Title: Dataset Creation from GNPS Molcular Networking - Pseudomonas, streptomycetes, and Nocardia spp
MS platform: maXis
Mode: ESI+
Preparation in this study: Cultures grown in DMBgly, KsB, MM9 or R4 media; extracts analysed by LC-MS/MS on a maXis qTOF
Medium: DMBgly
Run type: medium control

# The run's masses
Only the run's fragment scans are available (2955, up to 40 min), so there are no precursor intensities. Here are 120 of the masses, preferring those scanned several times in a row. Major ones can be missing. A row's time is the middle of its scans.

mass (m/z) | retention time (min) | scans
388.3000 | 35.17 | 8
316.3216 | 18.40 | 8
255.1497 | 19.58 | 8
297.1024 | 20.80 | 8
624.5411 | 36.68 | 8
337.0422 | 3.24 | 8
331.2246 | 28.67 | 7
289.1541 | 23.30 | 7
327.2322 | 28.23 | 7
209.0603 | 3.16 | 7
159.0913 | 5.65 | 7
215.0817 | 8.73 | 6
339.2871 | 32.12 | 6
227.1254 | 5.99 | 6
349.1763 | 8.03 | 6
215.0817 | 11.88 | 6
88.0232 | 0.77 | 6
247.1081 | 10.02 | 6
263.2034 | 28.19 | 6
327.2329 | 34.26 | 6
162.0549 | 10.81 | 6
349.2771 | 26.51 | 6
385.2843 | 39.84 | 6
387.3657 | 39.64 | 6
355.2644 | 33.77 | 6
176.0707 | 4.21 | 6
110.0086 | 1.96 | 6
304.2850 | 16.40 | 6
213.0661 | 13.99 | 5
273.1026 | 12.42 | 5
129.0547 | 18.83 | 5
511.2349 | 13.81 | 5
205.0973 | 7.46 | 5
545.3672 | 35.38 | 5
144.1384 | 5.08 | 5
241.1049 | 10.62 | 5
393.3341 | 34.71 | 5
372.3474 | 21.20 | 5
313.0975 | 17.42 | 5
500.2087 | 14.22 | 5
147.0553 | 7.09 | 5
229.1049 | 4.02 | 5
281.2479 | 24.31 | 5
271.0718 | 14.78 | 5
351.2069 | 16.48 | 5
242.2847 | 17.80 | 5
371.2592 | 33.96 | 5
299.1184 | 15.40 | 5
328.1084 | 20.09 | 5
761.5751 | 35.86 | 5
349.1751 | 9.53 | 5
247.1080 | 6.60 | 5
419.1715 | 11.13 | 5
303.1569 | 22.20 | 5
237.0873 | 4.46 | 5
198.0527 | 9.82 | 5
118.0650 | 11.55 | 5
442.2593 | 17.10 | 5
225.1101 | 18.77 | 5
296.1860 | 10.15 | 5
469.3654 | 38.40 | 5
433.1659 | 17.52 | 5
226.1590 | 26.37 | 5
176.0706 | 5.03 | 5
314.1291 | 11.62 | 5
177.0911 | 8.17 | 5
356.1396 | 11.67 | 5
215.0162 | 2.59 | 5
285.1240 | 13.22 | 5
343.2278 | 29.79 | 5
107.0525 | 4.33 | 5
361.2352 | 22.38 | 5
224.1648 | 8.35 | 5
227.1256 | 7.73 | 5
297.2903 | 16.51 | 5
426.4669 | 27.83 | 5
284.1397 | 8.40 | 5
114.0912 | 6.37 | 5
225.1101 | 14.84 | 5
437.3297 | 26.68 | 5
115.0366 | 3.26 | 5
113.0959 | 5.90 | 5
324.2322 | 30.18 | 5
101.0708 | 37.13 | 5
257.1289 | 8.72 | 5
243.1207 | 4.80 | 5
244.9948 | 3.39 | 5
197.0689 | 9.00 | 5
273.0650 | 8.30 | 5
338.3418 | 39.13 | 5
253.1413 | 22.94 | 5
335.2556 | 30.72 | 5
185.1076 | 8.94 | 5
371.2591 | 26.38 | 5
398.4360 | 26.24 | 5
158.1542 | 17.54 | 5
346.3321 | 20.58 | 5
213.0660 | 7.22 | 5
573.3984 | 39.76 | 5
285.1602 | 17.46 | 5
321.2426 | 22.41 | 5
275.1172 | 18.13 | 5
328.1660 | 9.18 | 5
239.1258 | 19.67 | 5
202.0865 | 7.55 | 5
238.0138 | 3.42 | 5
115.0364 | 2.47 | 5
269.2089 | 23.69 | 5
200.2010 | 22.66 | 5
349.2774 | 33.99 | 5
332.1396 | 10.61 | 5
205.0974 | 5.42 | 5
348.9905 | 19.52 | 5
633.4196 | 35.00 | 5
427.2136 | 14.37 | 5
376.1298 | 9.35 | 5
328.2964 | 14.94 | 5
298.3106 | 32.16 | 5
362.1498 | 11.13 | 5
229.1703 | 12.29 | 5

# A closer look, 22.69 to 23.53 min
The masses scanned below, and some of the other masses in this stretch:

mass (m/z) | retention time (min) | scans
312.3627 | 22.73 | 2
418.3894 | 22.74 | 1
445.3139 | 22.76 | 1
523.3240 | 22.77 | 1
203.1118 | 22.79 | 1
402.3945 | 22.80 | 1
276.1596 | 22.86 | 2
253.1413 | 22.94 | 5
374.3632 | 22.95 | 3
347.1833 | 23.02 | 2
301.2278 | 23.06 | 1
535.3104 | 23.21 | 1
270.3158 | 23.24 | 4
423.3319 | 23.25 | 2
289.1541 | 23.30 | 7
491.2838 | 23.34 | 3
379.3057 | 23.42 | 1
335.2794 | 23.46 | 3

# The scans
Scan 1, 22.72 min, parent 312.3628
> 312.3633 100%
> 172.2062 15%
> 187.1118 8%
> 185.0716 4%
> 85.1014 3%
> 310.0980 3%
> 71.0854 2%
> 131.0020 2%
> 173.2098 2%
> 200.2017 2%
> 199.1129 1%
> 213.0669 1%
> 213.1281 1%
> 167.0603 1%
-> Likely formula C21H45N ([M+H]+, ion C21H46N+).

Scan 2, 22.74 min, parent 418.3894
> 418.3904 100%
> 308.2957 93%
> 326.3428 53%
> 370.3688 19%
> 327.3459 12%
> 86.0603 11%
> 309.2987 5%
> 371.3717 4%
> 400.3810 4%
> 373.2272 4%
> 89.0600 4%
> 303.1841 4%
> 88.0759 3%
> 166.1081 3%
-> Best ion formula, uncertain: C24H52NO4+.

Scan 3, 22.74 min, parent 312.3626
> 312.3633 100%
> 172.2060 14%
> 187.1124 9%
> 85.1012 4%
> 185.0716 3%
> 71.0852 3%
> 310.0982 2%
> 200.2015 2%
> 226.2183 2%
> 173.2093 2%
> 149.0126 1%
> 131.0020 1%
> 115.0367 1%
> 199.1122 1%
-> Likely formula C21H45N ([M+H]+, ion C21H46N+). Estimated probability 0.76. Likely class: Organonitrogen compounds.
Fragment ions:
71.0852 C5H11+
85.1012 C6H13+
172.2060 C11H26N+
312.3633 precursor

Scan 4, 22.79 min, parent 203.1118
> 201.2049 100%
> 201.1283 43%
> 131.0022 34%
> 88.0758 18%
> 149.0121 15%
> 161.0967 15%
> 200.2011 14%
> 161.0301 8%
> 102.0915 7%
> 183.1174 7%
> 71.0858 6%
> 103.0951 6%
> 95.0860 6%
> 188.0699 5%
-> Fragments with one fitting formula: 95.0860 C7H11+, 71.0858 C5H11+.

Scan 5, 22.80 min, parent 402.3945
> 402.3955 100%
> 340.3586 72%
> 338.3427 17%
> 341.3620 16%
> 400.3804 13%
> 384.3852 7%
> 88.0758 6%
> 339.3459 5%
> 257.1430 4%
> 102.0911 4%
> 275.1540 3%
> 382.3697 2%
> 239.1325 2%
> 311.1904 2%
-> Likely formula C24H51NO3 ([M+H]+, ion C24H52NO3+). Estimated probability 0.79. Likely class: Organonitrogen compounds.
Chance of each structure for C24H51NO3 [M+H]+:
2-[2-(2-hydroxyethoxy)ethyl-octadecylamino]ethanol, CCCCCCCCCCCCCCCCCCN(CCO)CCOCCO: 0.13
none of these: 0.87
Fragment ions:
88.0758 C4H10NO+
102.0911 C5H12NO+
338.3427 C22H44NO+
340.3586 C22H46NO+
384.3852 C24H50NO2+
402.3955 precursor

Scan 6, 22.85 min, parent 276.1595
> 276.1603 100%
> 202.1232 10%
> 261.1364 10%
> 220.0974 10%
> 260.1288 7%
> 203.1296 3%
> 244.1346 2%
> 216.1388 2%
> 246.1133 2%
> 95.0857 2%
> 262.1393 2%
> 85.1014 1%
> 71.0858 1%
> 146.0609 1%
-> Likely formula C16H21NO3 ([M+H]+, ion C16H22NO3+). Estimated probability 0.91.
Fragment ions:
71.0858 C5H11+
85.1014 C6H13+
95.0857 C7H11+
146.0609 C9H8NO+
202.1232 C13H16NO+
216.1388 C14H18NO+
220.0974 C12H14NO3+
244.1346 C15H18NO2+
246.1133 C14H16NO3+
260.1288 C15H18NO3+
261.1364 C15H19NO3+•
276.1603 precursor

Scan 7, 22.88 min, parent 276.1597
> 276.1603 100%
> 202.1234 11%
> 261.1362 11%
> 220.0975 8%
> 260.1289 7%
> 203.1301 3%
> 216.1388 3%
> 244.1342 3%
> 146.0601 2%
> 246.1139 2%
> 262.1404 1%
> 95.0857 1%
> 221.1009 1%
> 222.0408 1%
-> Likely formula C16H21NO3 ([M+H]+, ion C16H22NO3+). Estimated probability 0.91.
Fragment ions:
95.0857 C7H11+
146.0601 C9H8NO+
202.1234 C13H16NO+
203.1301 C13H17NO+•
216.1388 C14H18NO+
220.0975 C12H14NO3+
244.1342 C15H18NO2+
246.1139 C14H16NO3+
260.1289 C15H18NO3+
261.1362 C15H19NO3+•
276.1603 precursor

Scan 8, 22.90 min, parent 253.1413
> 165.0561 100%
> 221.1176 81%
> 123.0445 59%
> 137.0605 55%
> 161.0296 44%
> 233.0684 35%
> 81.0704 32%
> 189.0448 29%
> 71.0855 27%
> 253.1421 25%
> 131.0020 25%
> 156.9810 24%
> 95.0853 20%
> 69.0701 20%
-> Best ion formula, uncertain: C12H22NaO4+. This spectrum alone may not be enough to confirm it. Much of the strong signal is not assigned to this ion.

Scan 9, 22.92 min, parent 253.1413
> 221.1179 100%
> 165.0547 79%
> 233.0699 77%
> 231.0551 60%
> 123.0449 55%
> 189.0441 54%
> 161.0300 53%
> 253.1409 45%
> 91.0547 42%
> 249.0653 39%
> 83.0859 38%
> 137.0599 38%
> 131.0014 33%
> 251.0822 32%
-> Best ion formula, uncertain: C12H22NaO4+. This spectrum alone may not be enough to confirm it. Much of the strong signal is not assigned to this ion.

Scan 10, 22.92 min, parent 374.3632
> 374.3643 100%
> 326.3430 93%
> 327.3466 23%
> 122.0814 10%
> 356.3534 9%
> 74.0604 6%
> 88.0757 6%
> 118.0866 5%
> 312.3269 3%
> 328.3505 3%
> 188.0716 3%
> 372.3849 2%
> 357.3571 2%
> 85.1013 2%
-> Tentatively N,N-bis(2-hydroxyethyl)octadecan-1-amine oxide, CCCCCCCCCCCCCCCCCC[N+]([O-])(CCO)CCO or a related isomer (C22H47NO3, [M+H]+). Estimated probability 0.64. Likely class: Organonitrogen compounds.
Fragment ions:
74.0604 C3H8NO+
88.0757 C4H10NO+
118.0866 C5H12NO2+
122.0814 C4H12NO3+
326.3430 C21H44NO+
356.3534 C22H46NO2+
374.3643 precursor

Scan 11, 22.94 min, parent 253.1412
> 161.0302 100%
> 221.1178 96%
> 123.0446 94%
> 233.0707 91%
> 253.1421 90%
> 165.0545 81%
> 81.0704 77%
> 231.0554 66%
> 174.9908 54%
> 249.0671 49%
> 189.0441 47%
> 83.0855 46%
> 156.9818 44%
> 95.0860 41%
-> Best ion formula, uncertain: C12H22NaO4+. This spectrum alone may not be enough to confirm it. Much of the strong signal is not assigned to this ion.

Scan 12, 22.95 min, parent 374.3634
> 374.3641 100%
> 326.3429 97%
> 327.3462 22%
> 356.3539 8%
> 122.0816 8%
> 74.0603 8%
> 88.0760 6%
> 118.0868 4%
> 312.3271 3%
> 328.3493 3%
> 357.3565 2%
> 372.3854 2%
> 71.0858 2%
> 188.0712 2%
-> Tentatively N,N-bis(2-hydroxyethyl)octadecan-1-amine oxide, CCCCCCCCCCCCCCCCCC[N+]([O-])(CCO)CCO or a related isomer (C22H47NO3, [M+H]+). Estimated probability 0.64. Likely class: Organonitrogen compounds.
Fragment ions:
74.0603 C3H8NO+
88.0760 C4H10NO+
118.0868 C5H12NO2+
122.0816 C4H12NO3+
326.3429 C21H44NO+
356.3539 C22H46NO2+
374.3641 precursor

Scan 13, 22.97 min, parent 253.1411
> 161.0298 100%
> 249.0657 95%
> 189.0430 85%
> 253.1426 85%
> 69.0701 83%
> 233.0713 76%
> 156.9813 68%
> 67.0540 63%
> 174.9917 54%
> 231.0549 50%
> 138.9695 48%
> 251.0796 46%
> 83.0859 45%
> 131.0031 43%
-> Fragments with one fitting formula: 83.0859 C6H11+, 69.0701 C5H9+, 67.0540 C5H7+.

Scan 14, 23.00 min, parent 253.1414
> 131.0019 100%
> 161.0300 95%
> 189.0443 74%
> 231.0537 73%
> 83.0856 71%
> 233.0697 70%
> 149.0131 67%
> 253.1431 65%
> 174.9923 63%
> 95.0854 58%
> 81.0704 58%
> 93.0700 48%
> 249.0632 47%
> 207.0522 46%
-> Fragments with one fitting formula: 95.0854 C7H11+, 83.0856 C6H11+, 81.0704 C6H9+.

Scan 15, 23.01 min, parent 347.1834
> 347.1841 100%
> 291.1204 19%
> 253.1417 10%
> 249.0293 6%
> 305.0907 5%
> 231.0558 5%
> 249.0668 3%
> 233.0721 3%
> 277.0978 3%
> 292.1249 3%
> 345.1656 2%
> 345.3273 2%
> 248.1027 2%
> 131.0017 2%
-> Precursor loses C4H8 to 291.1204.

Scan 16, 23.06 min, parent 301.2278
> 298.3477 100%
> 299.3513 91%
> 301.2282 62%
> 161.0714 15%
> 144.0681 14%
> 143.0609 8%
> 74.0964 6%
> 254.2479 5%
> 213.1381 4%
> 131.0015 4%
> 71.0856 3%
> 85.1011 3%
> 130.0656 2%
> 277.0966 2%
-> Fragments with one fitting formula: 143.0609 C9H7N2+, 74.0964 C4H12N+.

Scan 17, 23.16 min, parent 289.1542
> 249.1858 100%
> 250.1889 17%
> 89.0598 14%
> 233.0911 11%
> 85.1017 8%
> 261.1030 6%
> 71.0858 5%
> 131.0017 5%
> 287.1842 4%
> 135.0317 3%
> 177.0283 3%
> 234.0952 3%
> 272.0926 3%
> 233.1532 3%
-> Best ion formula, uncertain: C16H21N2O3+. A better scan would help confirm this. Much of the strong signal is not assigned to this ion.

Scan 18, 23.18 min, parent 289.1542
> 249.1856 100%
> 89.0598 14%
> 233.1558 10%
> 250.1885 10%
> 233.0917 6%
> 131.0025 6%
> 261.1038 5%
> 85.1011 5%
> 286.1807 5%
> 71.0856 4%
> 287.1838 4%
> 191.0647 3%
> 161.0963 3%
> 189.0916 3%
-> Best ion formula, uncertain: C16H21N2O3+. A better scan would help confirm this. Much of the strong signal is not assigned to this ion.

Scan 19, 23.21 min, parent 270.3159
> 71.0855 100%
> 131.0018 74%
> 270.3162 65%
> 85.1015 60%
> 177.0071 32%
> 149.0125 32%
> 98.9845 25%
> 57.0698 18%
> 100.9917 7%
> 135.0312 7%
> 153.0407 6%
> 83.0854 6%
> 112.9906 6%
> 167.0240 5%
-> Composition C18H40N+; not identified further. Estimated probability 1.00. Likely class: Organonitrogen compounds.
Fragment ions:
57.0698 C4H9+
71.0855 C5H11+
83.0854 C6H11+
85.1015 C6H13+
270.3162 precursor

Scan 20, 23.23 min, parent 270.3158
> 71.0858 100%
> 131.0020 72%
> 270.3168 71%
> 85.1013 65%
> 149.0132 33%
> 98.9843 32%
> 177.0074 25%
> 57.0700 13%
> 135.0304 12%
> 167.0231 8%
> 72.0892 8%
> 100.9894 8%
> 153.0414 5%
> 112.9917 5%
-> Composition C18H40N+; not identified further. Estimated probability 0.94. Likely class: Organonitrogen compounds.
Fragment ions:
57.0700 C4H9+
71.0858 C5H11+
85.1013 C6H13+
270.3168 precursor

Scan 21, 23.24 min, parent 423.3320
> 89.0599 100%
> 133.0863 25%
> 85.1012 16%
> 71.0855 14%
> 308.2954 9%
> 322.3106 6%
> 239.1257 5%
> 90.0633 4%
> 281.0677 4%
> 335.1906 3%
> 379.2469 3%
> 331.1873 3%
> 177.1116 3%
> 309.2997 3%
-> Likely formula C22H46O7 ([M+H]+, ion C22H47O7+). Estimated probability 0.95. Likely class: Organooxygen compounds.
Chance of each structure for C22H46O7 [M+H]+:
CCCCCCCCCCOCCOCCOCCOCCOCCOCCO: 0.54
none of these: 0.46
Fragment ions:
71.0855 C5H11+
85.1012 C6H13+
89.0599 C4H9O2+
133.0863 C6H13O3+

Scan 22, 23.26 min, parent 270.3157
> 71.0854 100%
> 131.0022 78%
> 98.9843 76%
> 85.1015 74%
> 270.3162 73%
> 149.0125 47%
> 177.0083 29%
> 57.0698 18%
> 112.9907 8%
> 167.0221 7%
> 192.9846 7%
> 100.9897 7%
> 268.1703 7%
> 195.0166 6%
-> Composition C18H40N+; not identified further.

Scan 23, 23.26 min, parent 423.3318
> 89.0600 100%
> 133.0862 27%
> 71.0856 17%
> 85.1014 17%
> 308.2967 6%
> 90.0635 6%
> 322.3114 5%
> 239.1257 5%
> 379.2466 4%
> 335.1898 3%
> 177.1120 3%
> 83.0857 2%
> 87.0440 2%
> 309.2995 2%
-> Likely formula C22H46O7 ([M+H]+, ion C22H47O7+). Estimated probability 0.95. Likely class: Organooxygen compounds.
Chance of each structure for C22H46O7 [M+H]+:
CCCCCCCCCCOCCOCCOCCOCCOCCOCCO: 0.54
none of these: 0.46
Fragment ions:
71.0856 C5H11+
85.1014 C6H13+
89.0600 C4H9O2+
133.0862 C6H13O3+

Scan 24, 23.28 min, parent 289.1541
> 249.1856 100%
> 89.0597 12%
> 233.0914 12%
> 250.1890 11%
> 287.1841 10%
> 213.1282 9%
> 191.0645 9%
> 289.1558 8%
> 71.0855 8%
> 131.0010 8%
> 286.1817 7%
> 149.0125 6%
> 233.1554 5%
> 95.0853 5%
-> Best ion formula, uncertain: C16H21N2O3+. A better scan would help confirm this. Much of the strong signal is not assigned to this ion.

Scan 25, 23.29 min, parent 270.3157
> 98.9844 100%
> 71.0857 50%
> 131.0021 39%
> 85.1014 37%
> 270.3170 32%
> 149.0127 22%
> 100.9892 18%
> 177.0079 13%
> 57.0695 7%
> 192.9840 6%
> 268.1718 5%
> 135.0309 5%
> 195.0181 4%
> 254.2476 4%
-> Composition C18H40N+; not identified further. Much of the strong signal is not assigned to this ion.

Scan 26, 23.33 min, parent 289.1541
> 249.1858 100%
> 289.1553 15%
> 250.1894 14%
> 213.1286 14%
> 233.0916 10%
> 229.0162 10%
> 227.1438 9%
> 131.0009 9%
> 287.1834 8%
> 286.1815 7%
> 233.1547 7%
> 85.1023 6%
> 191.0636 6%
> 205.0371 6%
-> Best ion formula, uncertain: C16H21N2O3+. A better scan would help confirm this. Much of the strong signal is not assigned to this ion.

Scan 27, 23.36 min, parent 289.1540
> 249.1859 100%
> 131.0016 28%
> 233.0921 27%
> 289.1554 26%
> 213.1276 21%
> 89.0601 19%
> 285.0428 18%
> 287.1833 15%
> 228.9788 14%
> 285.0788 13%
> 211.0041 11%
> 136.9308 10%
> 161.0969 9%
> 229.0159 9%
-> Precursor loses C4H8 to 233.0921. Fragments with one fitting formula: 89.0601 C4H9O2+.

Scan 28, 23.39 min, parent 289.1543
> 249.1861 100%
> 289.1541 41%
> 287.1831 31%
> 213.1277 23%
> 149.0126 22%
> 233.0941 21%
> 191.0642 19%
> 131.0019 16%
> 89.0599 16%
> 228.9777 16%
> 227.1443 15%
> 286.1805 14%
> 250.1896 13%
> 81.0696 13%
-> Fragments with one fitting formula: 89.0599 C4H9O2+, 81.0696 C6H9+.

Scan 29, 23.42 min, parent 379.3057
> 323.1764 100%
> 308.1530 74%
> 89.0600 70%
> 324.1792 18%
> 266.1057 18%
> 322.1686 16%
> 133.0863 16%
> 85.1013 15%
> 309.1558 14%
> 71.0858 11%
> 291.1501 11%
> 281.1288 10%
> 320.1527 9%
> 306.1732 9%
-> Fragments with one fitting formula: 133.0863 C6H13O3+, 89.0600 C4H9O2+, 85.1013 C6H13+, 71.0858 C5H11+.

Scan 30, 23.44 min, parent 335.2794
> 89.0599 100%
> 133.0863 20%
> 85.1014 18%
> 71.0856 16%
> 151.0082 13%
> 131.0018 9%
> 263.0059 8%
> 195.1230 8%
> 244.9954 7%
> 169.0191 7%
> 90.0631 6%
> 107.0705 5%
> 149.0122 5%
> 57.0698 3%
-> Tentatively 2-[2-[2-(2-decoxyethoxy)ethoxy]ethoxy]ethanol, CCCCCCCCCCOCCOCCOCCOCCO or a related isomer (C18H38O5, [M+H]+). Estimated probability 0.67. Likely class: Organooxygen compounds.
Fragment ions:
71.0856 C5H11+
85.1014 C6H13+
107.0705 C4H11O3+
195.1230 C8H19O5+

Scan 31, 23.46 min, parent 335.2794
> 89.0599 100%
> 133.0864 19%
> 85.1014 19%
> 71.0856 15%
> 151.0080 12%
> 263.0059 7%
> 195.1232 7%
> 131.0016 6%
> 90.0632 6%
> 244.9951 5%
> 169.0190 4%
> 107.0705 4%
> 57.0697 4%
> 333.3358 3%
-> Tentatively 2-[2-[2-(2-decoxyethoxy)ethoxy]ethoxy]ethanol, CCCCCCCCCCOCCOCCOCCOCCO or a related isomer (C18H38O5, [M+H]+). Estimated probability 0.67. Likely class: Organooxygen compounds.
Fragment ions:
71.0856 C5H11+
85.1014 C6H13+
195.1232 C8H19O5+

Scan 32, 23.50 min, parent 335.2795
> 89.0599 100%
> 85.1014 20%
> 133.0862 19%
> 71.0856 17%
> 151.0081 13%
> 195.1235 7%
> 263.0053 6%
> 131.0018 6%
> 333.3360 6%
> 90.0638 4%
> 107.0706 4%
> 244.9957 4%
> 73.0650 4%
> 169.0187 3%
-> Tentatively 2-[2-[2-(2-decoxyethoxy)ethoxy]ethoxy]ethanol, CCCCCCCCCCOCCOCCOCCOCCO or a related isomer (C18H38O5, [M+H]+). Estimated probability 0.67. Likely class: Organooxygen compounds.
Fragment ions:
71.0856 C5H11+
85.1014 C6H13+
107.0706 C4H11O3+
195.1235 C8H19O5+

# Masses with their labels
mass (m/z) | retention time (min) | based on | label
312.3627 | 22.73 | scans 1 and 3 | probably C21H45N [M+H]+
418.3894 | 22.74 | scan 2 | tentatively C24H52NO4+
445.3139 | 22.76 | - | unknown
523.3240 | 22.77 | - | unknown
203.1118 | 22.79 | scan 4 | unknown
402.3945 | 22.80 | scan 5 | probably C24H51NO3 [M+H]+
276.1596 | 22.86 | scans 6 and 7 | probably C16H21NO3 [M+H]+
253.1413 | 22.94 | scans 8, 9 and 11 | tentatively C12H22NaO4+ (the spectrum may be mixed)
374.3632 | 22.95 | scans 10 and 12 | tentatively N,N-bis(2-hydroxyethyl)octadecan-1-amine oxide or an isomer, C22H47NO3 [M+H]+, usually a lab contaminant
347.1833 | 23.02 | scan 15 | unknown
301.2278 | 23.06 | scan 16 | unknown
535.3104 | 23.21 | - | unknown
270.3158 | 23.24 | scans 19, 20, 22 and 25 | C18H40N+
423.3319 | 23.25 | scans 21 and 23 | probably C22H46O7 [M+H]+, in a PEG-type series, so probably a contaminant
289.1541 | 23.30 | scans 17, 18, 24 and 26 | tentatively C16H21N2O3+ (the spectrum may be mixed)
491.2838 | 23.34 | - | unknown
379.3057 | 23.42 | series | probably a PEG-type polymer or detergent, one of a series with steps of C2H4O
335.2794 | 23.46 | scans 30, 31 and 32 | tentatively 2-[2-[2-(2-decoxyethoxy)ethoxy]ethoxy]ethanol or an isomer, C18H38O5 [M+H]+, usually a lab contaminant